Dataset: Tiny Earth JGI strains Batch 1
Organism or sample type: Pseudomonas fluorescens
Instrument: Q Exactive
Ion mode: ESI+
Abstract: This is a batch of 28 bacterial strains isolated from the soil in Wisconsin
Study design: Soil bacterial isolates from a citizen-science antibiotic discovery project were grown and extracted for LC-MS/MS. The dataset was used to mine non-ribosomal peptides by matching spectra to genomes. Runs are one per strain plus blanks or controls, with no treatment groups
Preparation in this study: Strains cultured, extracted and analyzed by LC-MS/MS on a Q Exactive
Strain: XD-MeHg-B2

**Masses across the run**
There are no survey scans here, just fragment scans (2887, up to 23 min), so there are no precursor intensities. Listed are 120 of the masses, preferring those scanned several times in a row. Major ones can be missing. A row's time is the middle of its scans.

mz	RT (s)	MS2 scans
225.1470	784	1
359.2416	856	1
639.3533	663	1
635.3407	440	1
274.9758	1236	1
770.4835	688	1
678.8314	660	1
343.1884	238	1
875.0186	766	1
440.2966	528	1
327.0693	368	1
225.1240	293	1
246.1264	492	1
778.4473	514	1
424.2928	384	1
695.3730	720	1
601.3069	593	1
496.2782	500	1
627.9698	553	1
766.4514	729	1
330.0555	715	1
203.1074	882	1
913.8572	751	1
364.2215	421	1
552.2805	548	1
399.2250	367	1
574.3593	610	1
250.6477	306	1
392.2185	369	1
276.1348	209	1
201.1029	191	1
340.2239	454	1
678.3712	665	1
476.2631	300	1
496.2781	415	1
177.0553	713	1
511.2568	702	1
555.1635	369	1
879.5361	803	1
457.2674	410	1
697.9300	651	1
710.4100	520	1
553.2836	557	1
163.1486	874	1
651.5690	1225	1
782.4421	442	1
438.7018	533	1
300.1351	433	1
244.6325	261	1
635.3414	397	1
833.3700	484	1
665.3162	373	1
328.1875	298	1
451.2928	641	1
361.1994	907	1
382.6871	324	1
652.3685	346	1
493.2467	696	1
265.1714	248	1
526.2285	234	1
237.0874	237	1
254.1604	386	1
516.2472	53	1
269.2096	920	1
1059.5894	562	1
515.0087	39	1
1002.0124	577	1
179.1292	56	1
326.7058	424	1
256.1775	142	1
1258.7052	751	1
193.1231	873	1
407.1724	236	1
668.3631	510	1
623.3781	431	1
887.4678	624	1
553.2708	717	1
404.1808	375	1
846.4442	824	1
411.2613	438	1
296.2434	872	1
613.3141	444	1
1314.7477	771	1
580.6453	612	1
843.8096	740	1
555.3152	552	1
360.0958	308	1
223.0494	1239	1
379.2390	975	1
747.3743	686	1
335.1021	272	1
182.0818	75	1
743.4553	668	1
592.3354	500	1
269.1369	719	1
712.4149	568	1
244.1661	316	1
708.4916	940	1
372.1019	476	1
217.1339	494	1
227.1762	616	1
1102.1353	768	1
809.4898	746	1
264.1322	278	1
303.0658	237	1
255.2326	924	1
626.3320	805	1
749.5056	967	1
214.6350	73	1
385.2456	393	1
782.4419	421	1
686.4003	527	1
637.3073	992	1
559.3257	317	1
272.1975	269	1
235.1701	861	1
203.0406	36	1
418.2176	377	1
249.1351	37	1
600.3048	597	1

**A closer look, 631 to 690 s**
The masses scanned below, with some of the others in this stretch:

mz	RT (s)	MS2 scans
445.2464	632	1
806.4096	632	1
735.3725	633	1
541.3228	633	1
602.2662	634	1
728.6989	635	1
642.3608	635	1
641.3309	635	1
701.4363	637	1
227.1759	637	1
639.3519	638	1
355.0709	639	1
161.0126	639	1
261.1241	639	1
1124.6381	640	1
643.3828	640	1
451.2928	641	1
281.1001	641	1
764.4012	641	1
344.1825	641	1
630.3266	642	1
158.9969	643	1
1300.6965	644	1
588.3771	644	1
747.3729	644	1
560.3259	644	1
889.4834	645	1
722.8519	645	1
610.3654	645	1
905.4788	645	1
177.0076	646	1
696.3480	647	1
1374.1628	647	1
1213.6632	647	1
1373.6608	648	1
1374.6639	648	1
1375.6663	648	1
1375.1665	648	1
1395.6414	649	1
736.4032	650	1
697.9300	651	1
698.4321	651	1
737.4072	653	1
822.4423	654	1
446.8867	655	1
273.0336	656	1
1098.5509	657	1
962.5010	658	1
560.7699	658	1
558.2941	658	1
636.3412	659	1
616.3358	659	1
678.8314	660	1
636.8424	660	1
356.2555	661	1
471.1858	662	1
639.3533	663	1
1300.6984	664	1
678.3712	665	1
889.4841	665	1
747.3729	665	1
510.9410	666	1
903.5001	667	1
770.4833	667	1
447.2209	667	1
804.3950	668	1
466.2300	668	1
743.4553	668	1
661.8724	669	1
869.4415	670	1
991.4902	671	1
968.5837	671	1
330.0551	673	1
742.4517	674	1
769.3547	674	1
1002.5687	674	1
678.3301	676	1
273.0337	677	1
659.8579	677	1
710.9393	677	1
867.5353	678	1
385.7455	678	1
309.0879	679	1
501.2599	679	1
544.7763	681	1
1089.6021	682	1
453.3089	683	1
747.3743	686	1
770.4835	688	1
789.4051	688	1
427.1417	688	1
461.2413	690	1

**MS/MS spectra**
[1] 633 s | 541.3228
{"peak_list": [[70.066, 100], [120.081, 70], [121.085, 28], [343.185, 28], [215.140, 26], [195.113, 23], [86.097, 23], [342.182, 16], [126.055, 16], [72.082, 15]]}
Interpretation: Small ions: 126.055 C6H8NO2+, 120.081 C8H10N+, 86.097 C5H12N+. Commonly read as 120.081 (phenylalanine immonium), 86.097 (leucine or isoleucine immonium), though other structures fit. Formula: undetermined. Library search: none.

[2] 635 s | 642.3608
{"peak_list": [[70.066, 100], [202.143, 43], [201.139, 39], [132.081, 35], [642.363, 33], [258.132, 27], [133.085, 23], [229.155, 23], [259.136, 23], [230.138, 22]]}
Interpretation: Small ions: 132.081 C9H10N+. Formula: undetermined. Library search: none.

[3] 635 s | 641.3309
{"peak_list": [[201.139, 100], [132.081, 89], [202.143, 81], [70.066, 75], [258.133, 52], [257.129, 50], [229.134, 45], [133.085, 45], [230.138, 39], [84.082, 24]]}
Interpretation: Small ions: 132.081 C9H10N+, 84.082 C5H10N+. Commonly read as 84.082 (lysine or pipecolate immonium), though other structures fit. Formula: undetermined. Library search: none.

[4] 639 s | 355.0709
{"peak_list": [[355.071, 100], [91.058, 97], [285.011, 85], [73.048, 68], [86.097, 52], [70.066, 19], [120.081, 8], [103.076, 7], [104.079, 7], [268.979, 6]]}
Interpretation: Likely siloxane background ion.

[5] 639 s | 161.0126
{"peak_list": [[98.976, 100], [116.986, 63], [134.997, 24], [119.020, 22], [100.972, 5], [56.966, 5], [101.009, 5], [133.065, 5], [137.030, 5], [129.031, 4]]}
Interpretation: Probably not a sample metabolite as such: magnesium adduct ion, MgC4H9O3S+.

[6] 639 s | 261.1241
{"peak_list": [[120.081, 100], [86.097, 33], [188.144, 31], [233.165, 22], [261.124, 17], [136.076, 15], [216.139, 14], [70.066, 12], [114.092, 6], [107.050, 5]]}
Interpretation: [M+H]+ of C14H16N2O3; a weak lead is cyclo(tyrosyl-prolyl), O=C1NC(Cc2ccc(O)cc2)C(=O)N2CCCC12 or something close to it.
Peak formulas, by exact mass:
- m/z 70.066 C4H8N+
- m/z 86.097 C5H12N+
- m/z 107.050 C7H7O+
- m/z 114.092 C6H12NO+
- m/z 120.081 C8H10N+
- m/z 136.076 C8H10NO+
- m/z 261.124 C14H17N2O3+ (precursor)

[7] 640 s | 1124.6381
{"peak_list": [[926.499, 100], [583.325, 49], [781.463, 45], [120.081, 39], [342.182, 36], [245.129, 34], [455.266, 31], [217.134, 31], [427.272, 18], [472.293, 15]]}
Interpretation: Small ions: 120.081 C8H10N+. Commonly read as 120.081 (phenylalanine immonium), though other structures fit. Formula: undetermined. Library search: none.

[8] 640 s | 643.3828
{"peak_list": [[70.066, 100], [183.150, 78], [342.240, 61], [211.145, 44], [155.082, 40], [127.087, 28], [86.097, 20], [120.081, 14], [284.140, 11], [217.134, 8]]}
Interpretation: Ion C33H51N6O7+, likely [M+H]+ of C33H50N6O7; structure open.
Peak formulas, by exact mass:
- m/z 70.066 C4H8N+
- m/z 86.097 C5H12N+
- m/z 120.081 C8H10N+
- m/z 127.087 C6H11N2O+
- m/z 155.082 C7H11N2O2+
- m/z 183.150 C10H19N2O+
- m/z 211.145 C11H19N2O2+
- m/z 217.134 C13H17N2O+
- m/z 284.140 C16H18N3O2+
- m/z 342.240 C17H32N3O4+
Structure candidates for C33H50N6O7 [M+H]+, most likely first:
- CCC(C)C(NC(=O)C(NC(=O)C1CCCN1C(=O)C(Cc1ccccc1)NC(=O)C1CCCN1C(=O)CN)C(C)CC)C(=O)O 0.20
- CCC(C)C(NC(=O)C1CCCN1C(=O)C(Cc1ccccc1)NC(=O)C1CCCN1C(=O)CN)C(=O)NC(CC(C)C)C(=O)O 0.08
- something else 0.72

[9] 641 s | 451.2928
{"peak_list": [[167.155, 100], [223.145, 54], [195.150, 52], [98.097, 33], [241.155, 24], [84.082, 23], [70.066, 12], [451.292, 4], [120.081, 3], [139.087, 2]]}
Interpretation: Ion formula probably C23H39N4O5+.
Peak formulas, by exact mass:
- m/z 70.066 C4H8N+
- m/z 84.082 C5H10N+
- m/z 98.097 C6H12N+
- m/z 167.155 C10H19N2+
- m/z 195.150 C11H19N2O+
- m/z 223.145 C12H19N2O2+
- m/z 241.155 C12H21N2O3+
- m/z 451.292 C23H39N4O5+ (precursor)

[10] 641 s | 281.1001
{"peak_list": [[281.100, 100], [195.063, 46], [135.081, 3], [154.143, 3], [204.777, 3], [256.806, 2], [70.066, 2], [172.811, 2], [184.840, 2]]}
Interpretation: Ion formula probably C12H18NaO6+.
Peak formulas, by exact mass:
- m/z 135.081 C9H11O+
- m/z 195.063 C8H12NaO4+ (loss of C4H6O2)
- m/z 281.100 C12H18NaO6+ (precursor)
Structure candidates for C12H18O6 [M+Na]+, most likely first:
- CC(=O)C1(C)CC2(O)OC(C)(C(C)=O)OC2(C)O1 0.26
- something else 0.74

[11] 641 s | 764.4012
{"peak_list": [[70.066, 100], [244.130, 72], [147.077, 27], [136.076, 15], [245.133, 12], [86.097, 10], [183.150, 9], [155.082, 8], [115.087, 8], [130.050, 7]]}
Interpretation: Ion formula probably C39H54N7O9+. Another ion of the same compound would help confirm this.
Peak formulas, by exact mass:
- m/z 70.066 C4H8N+
- m/z 86.097 C5H12N+
- m/z 115.087 C5H11N2O+
- m/z 130.050 C5H8NO3+
- m/z 136.076 C8H10NO+
- m/z 147.077 C5H11N2O3+
- m/z 155.082 C7H11N2O2+
- m/z 183.150 C10H19N2O+
- m/z 244.130 C10H18N3O4+

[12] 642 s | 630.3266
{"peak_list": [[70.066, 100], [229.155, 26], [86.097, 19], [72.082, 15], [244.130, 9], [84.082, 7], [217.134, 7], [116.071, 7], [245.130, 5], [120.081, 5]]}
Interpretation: Small ions: 120.081 C8H10N+, 116.071 C5H10NO2+, 86.097 C5H12N+. Commonly read as 86.097 (leucine or isoleucine immonium), though other structures fit. Formula: undetermined. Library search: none.

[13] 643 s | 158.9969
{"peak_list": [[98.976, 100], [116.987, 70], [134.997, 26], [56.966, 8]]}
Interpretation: Likely inorganic or metal-containing ion.

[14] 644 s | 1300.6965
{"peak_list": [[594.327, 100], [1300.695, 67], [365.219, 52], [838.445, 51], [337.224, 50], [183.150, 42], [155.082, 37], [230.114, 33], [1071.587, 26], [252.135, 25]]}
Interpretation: Ion formula probably C64H94N13O16+.
Peak formulas, by exact mass:
- m/z 155.082 C7H11N2O2+
- m/z 183.150 C10H19N2O+
- m/z 230.114 C9H16N3O4+
- m/z 252.135 C12H18N3O3+
- m/z 1300.695 C64H94N13O16+ (precursor)

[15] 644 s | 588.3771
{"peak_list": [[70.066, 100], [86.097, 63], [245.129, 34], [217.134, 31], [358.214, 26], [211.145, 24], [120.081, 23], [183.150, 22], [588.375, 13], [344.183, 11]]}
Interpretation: [M+H]+ of C31H49N5O6; a weak lead is CCC(C)C(NC(=O)C1CCCN1C(=O)C(N)Cc1ccccc1)C(=O)NC(CC(C)C)C(=O)NC(C(=O)O)C(C)C or something close to it.
Peak formulas, by exact mass:
- m/z 70.066 C4H8N+
- m/z 86.097 C5H12N+
- m/z 120.081 C8H10N+
- m/z 183.150 C10H19N2O+
- m/z 211.145 C11H19N2O2+
- m/z 217.134 C13H17N2O+
- m/z 245.129 C14H17N2O2+
- m/z 344.183 C15H26N3O6+
- m/z 358.214 C20H28N3O3+
- m/z 588.375 C31H50N5O6+ (precursor)

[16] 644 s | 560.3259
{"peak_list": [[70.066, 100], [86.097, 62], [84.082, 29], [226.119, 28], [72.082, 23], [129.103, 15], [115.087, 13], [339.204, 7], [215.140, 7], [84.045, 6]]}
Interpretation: Small ions: 129.103 C6H13N2O+, 115.087 C5H11N2O+, 86.097 C5H12N+, 84.082 C5H10N+. Commonly read as 86.097 (leucine or isoleucine immonium), 84.082 (lysine or pipecolate immonium), though other structures fit. Formula: undetermined. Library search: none.

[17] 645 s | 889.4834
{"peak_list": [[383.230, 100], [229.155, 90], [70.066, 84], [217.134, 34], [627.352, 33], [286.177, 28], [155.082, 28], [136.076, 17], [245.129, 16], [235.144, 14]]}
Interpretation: [M+H]+ of C46H64N8O10; a weak lead is CCC(C)C(NC(=O)C1CCCN1C(=O)CNC(=O)C1CCCN1C(=O)C(Cc1ccccc1)NC(=O)C1CCCN1C(=O)C(Cc1ccc(O)cc1)NC(=O)C(N)C(C)C)C(=O)O or something close to it.
Peak formulas, by exact mass:
- m/z 70.066 C4H8N+
- m/z 136.076 C8H10NO+
- m/z 155.082 C7H11N2O2+
- m/z 217.134 C13H17N2O+
- m/z 229.155 C11H21N2O3+
- m/z 235.144 C13H19N2O2+
- m/z 245.129 C14H17N2O2+
- m/z 286.177 C13H24N3O4+
- m/z 627.352 C32H47N6O7+
Structure candidates for C46H64N8O10 [M+H]+, most likely first:
- CCC(C)C(NC(=O)C1CCCN1C(=O)CNC(=O)C1CCCN1C(=O)C(Cc1ccccc1)NC(=O)C1CCCN1C(=O)C(Cc1ccc(O)cc1)NC(=O)C(N)C(C)C)C(=O)O 0.23
- CCC(C)C(NC(=O)C1CCCN1C(=O)CNC(=O)C1CCCN1C(=O)C(Cc1ccccc1)NC(=O)C1CCCN1C(=O)C(NC(=O)C(N)Cc1ccc(O)cc1)C(C)C)C(=O)O (in silico) 0.03
- something else 0.74

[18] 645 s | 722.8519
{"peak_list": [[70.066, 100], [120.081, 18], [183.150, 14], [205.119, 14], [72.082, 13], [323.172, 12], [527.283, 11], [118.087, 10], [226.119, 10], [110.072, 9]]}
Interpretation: Small ions: 120.081 C8H10N+, 118.087 C5H12NO2+, 110.072 C5H8N3+. Commonly read as 120.081 (phenylalanine immonium), though other structures fit. Formula: undetermined. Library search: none.

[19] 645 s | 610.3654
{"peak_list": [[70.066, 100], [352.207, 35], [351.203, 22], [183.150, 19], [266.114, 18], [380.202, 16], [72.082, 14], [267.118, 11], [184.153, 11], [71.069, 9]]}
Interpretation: Ion formula probably C29H49N6O8+. What was isolated is the M+1 isotope of that ion.

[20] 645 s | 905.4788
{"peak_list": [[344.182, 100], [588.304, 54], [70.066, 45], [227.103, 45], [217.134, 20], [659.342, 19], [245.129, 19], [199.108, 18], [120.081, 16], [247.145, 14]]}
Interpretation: [M+H]+ of C46H64N8O11; a weak lead is CC(NC(=O)C(NC(=O)C(N)Cc1ccccc1)C(C)C)C(=O)N1CCCC1C(=O)NC(Cc1ccccc1)C(=O)N1CCCC1C(=O)NC(CCC(=O)O)C(=O)NC(C(=O)O)C(C)C or something close to it.
Peak formulas, by exact mass:
- m/z 70.066 C4H8N+
- m/z 120.081 C8H10N+
- m/z 199.108 C9H15N2O3+
- m/z 217.134 C13H17N2O+
- m/z 227.103 C10H15N2O4+
- m/z 245.129 C14H17N2O2+
- m/z 247.145 C14H19N2O2+
- m/z 344.182 C15H26N3O6+
- m/z 588.304 C29H42N5O8+
- m/z 659.342 C32H47N6O9+
Structure candidates for C46H64N8O11 [M+H]+, most likely first:
- CC(NC(=O)C(NC(=O)C(N)Cc1ccccc1)C(C)C)C(=O)N1CCCC1C(=O)NC(Cc1ccccc1)C(=O)N1CCCC1C(=O)NC(CCC(=O)O)C(=O)NC(C(=O)O)C(C)C 0.46
- something else 0.54

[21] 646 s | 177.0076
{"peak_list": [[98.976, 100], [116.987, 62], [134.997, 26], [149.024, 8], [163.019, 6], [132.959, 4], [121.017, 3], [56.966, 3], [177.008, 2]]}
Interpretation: Probably not a sample metabolite as such: calcium adduct ion, CaC4H9O5+.

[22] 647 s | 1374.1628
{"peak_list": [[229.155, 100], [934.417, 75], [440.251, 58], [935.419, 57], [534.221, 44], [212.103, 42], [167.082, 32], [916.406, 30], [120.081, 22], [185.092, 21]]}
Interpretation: Small ions: 167.082 C8H11N2O2+, 120.081 C8H10N+. Commonly read as 120.081 (phenylalanine immonium), though other structures fit. Formula: undetermined. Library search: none.

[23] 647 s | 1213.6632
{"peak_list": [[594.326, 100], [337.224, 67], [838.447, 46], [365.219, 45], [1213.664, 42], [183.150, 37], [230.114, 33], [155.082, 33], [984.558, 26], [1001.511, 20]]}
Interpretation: The ion is C61H89N12O14+.
Peak formulas, by exact mass:
- m/z 155.082 C7H11N2O2+
- m/z 183.150 C10H19N2O+
- m/z 230.114 C9H16N3O4+
- m/z 1213.664 C61H89N12O14+ (precursor)

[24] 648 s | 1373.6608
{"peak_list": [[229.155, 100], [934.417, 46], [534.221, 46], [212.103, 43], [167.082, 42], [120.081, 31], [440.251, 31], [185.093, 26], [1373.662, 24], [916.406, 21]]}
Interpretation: Small ions: 167.082 C8H11N2O2+, 120.081 C8H10N+. Commonly read as 120.081 (phenylalanine immonium), though other structures fit. Formula: undetermined. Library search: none.

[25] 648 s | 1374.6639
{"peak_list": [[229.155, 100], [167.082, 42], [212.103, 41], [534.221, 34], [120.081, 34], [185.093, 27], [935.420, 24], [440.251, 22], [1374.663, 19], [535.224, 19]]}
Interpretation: Small ions: 167.082 C8H11N2O2+, 120.081 C8H10N+. Commonly read as 120.081 (phenylalanine immonium), though other structures fit. Formula: undetermined. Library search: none.

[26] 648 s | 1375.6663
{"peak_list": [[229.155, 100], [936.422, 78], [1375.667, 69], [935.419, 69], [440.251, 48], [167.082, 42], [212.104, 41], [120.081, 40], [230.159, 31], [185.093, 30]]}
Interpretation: Small ions: 167.082 C8H11N2O2+, 120.081 C8H10N+. Commonly read as 120.081 (phenylalanine immonium), though other structures fit. Formula: undetermined. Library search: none.

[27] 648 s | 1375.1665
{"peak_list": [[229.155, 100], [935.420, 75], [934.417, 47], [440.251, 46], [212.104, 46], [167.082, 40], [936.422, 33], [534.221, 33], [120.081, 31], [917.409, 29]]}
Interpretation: Small ions: 167.082 C8H11N2O2+, 120.081 C8H10N+. Commonly read as 120.081 (phenylalanine immonium), though other structures fit. Formula: undetermined. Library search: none.

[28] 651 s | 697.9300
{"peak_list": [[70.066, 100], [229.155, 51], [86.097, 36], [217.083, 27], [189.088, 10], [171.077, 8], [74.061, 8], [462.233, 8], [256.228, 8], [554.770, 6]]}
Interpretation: Small ions: 171.077 C7H11N2O3+, 86.097 C5H12N+. Commonly read as 86.097 (leucine or isoleucine immonium), though other structures fit. Formula: undetermined. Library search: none.

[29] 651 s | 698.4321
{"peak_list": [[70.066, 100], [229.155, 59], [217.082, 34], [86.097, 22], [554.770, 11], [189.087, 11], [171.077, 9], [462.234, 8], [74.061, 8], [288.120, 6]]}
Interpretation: Small ions: 171.077 C7H11N2O3+, 86.097 C5H12N+. Commonly read as 86.097 (leucine or isoleucine immonium), though other structures fit. Formula: undetermined. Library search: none.

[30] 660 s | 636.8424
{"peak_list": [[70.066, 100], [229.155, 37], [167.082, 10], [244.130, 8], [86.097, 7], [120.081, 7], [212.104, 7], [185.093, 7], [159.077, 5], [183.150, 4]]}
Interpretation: Small ions: 167.082 C8H11N2O2+, 159.077 C6H11N2O3+, 120.081 C8H10N+, 86.097 C5H12N+. Formula: undetermined. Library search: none.

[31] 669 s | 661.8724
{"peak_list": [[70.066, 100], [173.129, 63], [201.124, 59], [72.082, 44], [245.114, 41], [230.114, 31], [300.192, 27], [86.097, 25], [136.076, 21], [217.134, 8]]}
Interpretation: Small ions: 173.129 C8H17N2O2+, 136.076 C8H10NO+, 86.097 C5H12N+. Commonly read as 136.076 (tyrosine immonium), 86.097 (leucine or isoleucine immonium), though other structures fit. Formula: undetermined. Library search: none.

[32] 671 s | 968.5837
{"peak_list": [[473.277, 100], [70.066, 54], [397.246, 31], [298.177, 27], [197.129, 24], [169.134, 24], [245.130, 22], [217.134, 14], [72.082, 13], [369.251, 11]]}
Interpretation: Ion C49H78N9O11+, likely [M+H]+ of C49H77N9O11; structure open. Class: Polypeptides.
Peak formulas, by exact mass:
- m/z 70.066 C4H8N+
- m/z 72.082 C4H10N+
- m/z 169.134 C9H17N2O+
- m/z 197.129 C10H17N2O2+
- m/z 217.134 C13H17N2O+
- m/z 245.130 C14H17N2O2+
- m/z 298.177 C14H24N3O4+
Structure candidates for C49H77N9O11 [M+H]+, most likely first:
- CC(C)CC(NC(=O)C(Cc1ccccc1)NC(=O)C1CCCN1C(=O)C1CCCN1C(=O)C(NC(=O)C(NC(=O)C(NC(=O)C1CCCN1C(=O)C(N)C(C)O)C(C)C)C(C)C)C(C)C)C(=O)O 0.28
- something else 0.72

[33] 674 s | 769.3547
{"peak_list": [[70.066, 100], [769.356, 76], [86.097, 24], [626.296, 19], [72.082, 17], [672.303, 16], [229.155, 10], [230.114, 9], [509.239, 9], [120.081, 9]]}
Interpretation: Ion C39H50N6NaO9+, likely [M+Na]+ of C39H50N6O9; structure open.
Peak formulas, by exact mass:
- m/z 70.066 C4H8N+
- m/z 72.082 C4H10N+
- m/z 86.097 C5H12N+
- m/z 120.081 C8H10N+
- m/z 229.155 C11H21N2O3+
- m/z 230.114 C9H16N3O4+
- m/z 509.239 C25H34N4NaO6+
- m/z 626.296 C33H41N5NaO6+
- m/z 672.303 C34H43N5NaO8+ (loss of C5H7NO)
- m/z 769.356 C39H50N6NaO9+ (precursor)

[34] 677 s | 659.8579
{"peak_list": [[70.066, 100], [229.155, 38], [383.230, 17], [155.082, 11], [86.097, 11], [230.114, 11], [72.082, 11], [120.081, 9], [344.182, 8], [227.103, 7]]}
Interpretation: Small ions: 155.082 C7H11N2O2+, 120.081 C8H10N+, 86.097 C5H12N+. Formula: undetermined. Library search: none.

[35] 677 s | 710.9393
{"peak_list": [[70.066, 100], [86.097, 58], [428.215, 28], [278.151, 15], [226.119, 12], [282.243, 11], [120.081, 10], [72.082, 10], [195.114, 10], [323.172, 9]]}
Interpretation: Small ions: 120.081 C8H10N+, 86.097 C5H12N+. Commonly read as 86.097 (leucine or isoleucine immonium), though other structures fit. Formula: undetermined. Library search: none.

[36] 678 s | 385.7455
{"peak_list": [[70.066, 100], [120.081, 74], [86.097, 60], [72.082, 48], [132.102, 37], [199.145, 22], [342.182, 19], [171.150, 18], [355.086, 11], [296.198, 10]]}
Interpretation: Small ions: 171.150 C9H19N2O+, 132.102 C6H14NO2+, 120.081 C8H10N+, 86.097 C5H12N+. Commonly read as 120.081 (phenylalanine immonium), 86.097 (leucine or isoleucine immonium), though other structures fit. Formula: undetermined. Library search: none.

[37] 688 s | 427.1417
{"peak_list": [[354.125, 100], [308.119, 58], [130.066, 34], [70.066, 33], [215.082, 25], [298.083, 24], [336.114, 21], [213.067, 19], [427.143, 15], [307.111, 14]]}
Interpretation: Ion C24H19N4O4+, likely [M+H]+ of C24H18N4O4; structure open.
Peak formulas, by exact mass:
- m/z 70.066 C4H8N+
- m/z 130.066 C9H8N+
- m/z 213.067 C12H9N2O2+
- m/z 215.082 C12H11N2O2+
- m/z 298.083 C15H12N3O4+
- m/z 307.111 C21H13N3+•
- m/z 308.119 C21H14N3+
- m/z 336.114 C22H14N3O+ (loss of C2H5NO3)
- m/z 354.125 C22H16N3O2+ (loss of C2H3NO2)
- m/z 427.143 C24H19N4O4+ (precursor)
Structure candidates for C24H18N4O4 [M+H]+, most likely first:
- O=C(O)c1cc2c([nH]c3ccccc32)c(C2NC(C(=O)O)Cc3c2[nH]c2ccccc32)n1 (in silico) 0.22
- something else 0.78

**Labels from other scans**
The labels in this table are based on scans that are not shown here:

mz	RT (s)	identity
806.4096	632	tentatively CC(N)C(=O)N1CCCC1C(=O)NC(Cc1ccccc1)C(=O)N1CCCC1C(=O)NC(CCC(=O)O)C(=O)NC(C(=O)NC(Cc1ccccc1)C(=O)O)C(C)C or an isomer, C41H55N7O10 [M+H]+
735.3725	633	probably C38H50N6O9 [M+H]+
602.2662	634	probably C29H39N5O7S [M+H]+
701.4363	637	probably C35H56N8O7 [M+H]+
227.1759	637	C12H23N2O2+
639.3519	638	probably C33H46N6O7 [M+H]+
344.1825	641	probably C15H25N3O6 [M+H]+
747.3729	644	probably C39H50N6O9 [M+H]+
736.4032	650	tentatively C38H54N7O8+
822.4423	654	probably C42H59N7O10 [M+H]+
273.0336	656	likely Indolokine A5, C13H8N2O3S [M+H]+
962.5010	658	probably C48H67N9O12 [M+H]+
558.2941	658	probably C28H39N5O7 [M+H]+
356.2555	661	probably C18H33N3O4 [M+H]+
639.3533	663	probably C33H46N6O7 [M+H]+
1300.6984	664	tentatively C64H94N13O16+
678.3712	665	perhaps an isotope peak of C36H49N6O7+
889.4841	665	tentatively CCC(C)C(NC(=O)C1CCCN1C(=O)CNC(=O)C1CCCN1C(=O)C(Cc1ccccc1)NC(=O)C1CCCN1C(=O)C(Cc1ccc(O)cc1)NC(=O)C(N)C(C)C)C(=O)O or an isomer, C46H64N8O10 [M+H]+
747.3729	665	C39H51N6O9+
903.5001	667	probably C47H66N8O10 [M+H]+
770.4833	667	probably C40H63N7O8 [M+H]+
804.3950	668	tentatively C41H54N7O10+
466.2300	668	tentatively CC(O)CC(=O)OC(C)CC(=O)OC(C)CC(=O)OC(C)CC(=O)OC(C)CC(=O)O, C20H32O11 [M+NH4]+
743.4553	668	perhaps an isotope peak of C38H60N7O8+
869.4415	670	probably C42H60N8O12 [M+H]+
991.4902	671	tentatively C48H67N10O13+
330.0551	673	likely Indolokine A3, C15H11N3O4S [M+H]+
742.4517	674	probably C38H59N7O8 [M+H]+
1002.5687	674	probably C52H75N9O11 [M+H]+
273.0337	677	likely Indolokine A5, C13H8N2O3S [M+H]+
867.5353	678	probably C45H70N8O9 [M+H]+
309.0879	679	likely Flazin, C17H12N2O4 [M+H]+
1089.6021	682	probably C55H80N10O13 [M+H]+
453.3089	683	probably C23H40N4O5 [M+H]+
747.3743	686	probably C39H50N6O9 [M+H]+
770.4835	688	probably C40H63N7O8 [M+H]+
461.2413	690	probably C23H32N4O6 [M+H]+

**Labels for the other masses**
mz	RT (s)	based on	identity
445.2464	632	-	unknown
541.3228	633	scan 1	unknown
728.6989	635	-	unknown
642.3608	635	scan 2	unknown
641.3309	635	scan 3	unknown
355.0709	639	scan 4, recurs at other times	probably a siloxane background ion (perhaps background, or a peak's tail)
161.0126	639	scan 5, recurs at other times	probably a magnesium adduct ion (perhaps background, or a peak's tail)
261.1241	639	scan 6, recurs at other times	tentatively cyclo(tyrosyl-prolyl) or an isomer, C14H16N2O3 [M+H]+ (perhaps background, or a peak's tail)
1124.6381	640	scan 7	unknown
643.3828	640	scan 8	probably C33H50N6O7 [M+H]+
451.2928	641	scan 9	tentatively C23H39N4O5+
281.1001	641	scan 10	tentatively C12H18NaO6+
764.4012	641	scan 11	tentatively C39H54N7O9+
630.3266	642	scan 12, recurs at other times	unknown (perhaps background, or a peak's tail)
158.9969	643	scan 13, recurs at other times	probably an inorganic or metal-containing ion (perhaps background, or a peak's tail)
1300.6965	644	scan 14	tentatively C64H94N13O16+
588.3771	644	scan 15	tentatively CCC(C)C(NC(=O)C1CCCN1C(=O)C(N)Cc1ccccc1)C(=O)NC(CC(C)C)C(=O)NC(C(=O)O)C(C)C or an isomer, C31H49N5O6 [M+H]+
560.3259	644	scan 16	unknown
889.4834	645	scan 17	tentatively CCC(C)C(NC(=O)C1CCCN1C(=O)CNC(=O)C1CCCN1C(=O)C(Cc1ccccc1)NC(=O)C1CCCN1C(=O)C(Cc1ccc(O)cc1)NC(=O)C(N)C(C)C)C(=O)O or an isomer, C46H64N8O10 [M+H]+
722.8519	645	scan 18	unknown
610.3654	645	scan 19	perhaps an isotope peak of C29H49N6O8+
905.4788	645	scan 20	tentatively CC(NC(=O)C(NC(=O)C(N)Cc1ccccc1)C(C)C)C(=O)N1CCCC1C(=O)NC(Cc1ccccc1)C(=O)N1CCCC1C(=O)NC(CCC(=O)O)C(=O)NC(C(=O)O)C(C)C or an isomer, C46H64N8O11 [M+H]+
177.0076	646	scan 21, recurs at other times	probably a calcium adduct ion (perhaps background, or a peak's tail)
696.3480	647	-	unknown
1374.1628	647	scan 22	unknown
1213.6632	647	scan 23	C61H89N12O14+
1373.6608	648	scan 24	unknown
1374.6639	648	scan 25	unknown
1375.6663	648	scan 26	unknown
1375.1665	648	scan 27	unknown
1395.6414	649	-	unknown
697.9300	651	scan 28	unknown
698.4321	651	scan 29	unknown
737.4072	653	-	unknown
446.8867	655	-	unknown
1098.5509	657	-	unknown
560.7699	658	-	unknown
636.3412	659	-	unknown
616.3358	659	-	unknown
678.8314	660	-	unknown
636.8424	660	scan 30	unknown
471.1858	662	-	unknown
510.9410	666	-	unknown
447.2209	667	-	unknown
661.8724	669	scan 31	unknown
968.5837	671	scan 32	probably C49H77N9O11 [M+H]+
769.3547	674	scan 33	probably C39H50N6O9 [M+Na]+
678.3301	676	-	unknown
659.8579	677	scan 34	unknown
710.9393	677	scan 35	unknown
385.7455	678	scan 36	unknown
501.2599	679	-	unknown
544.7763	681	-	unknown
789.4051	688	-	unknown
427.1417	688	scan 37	probably C24H18N4O4 [M+H]+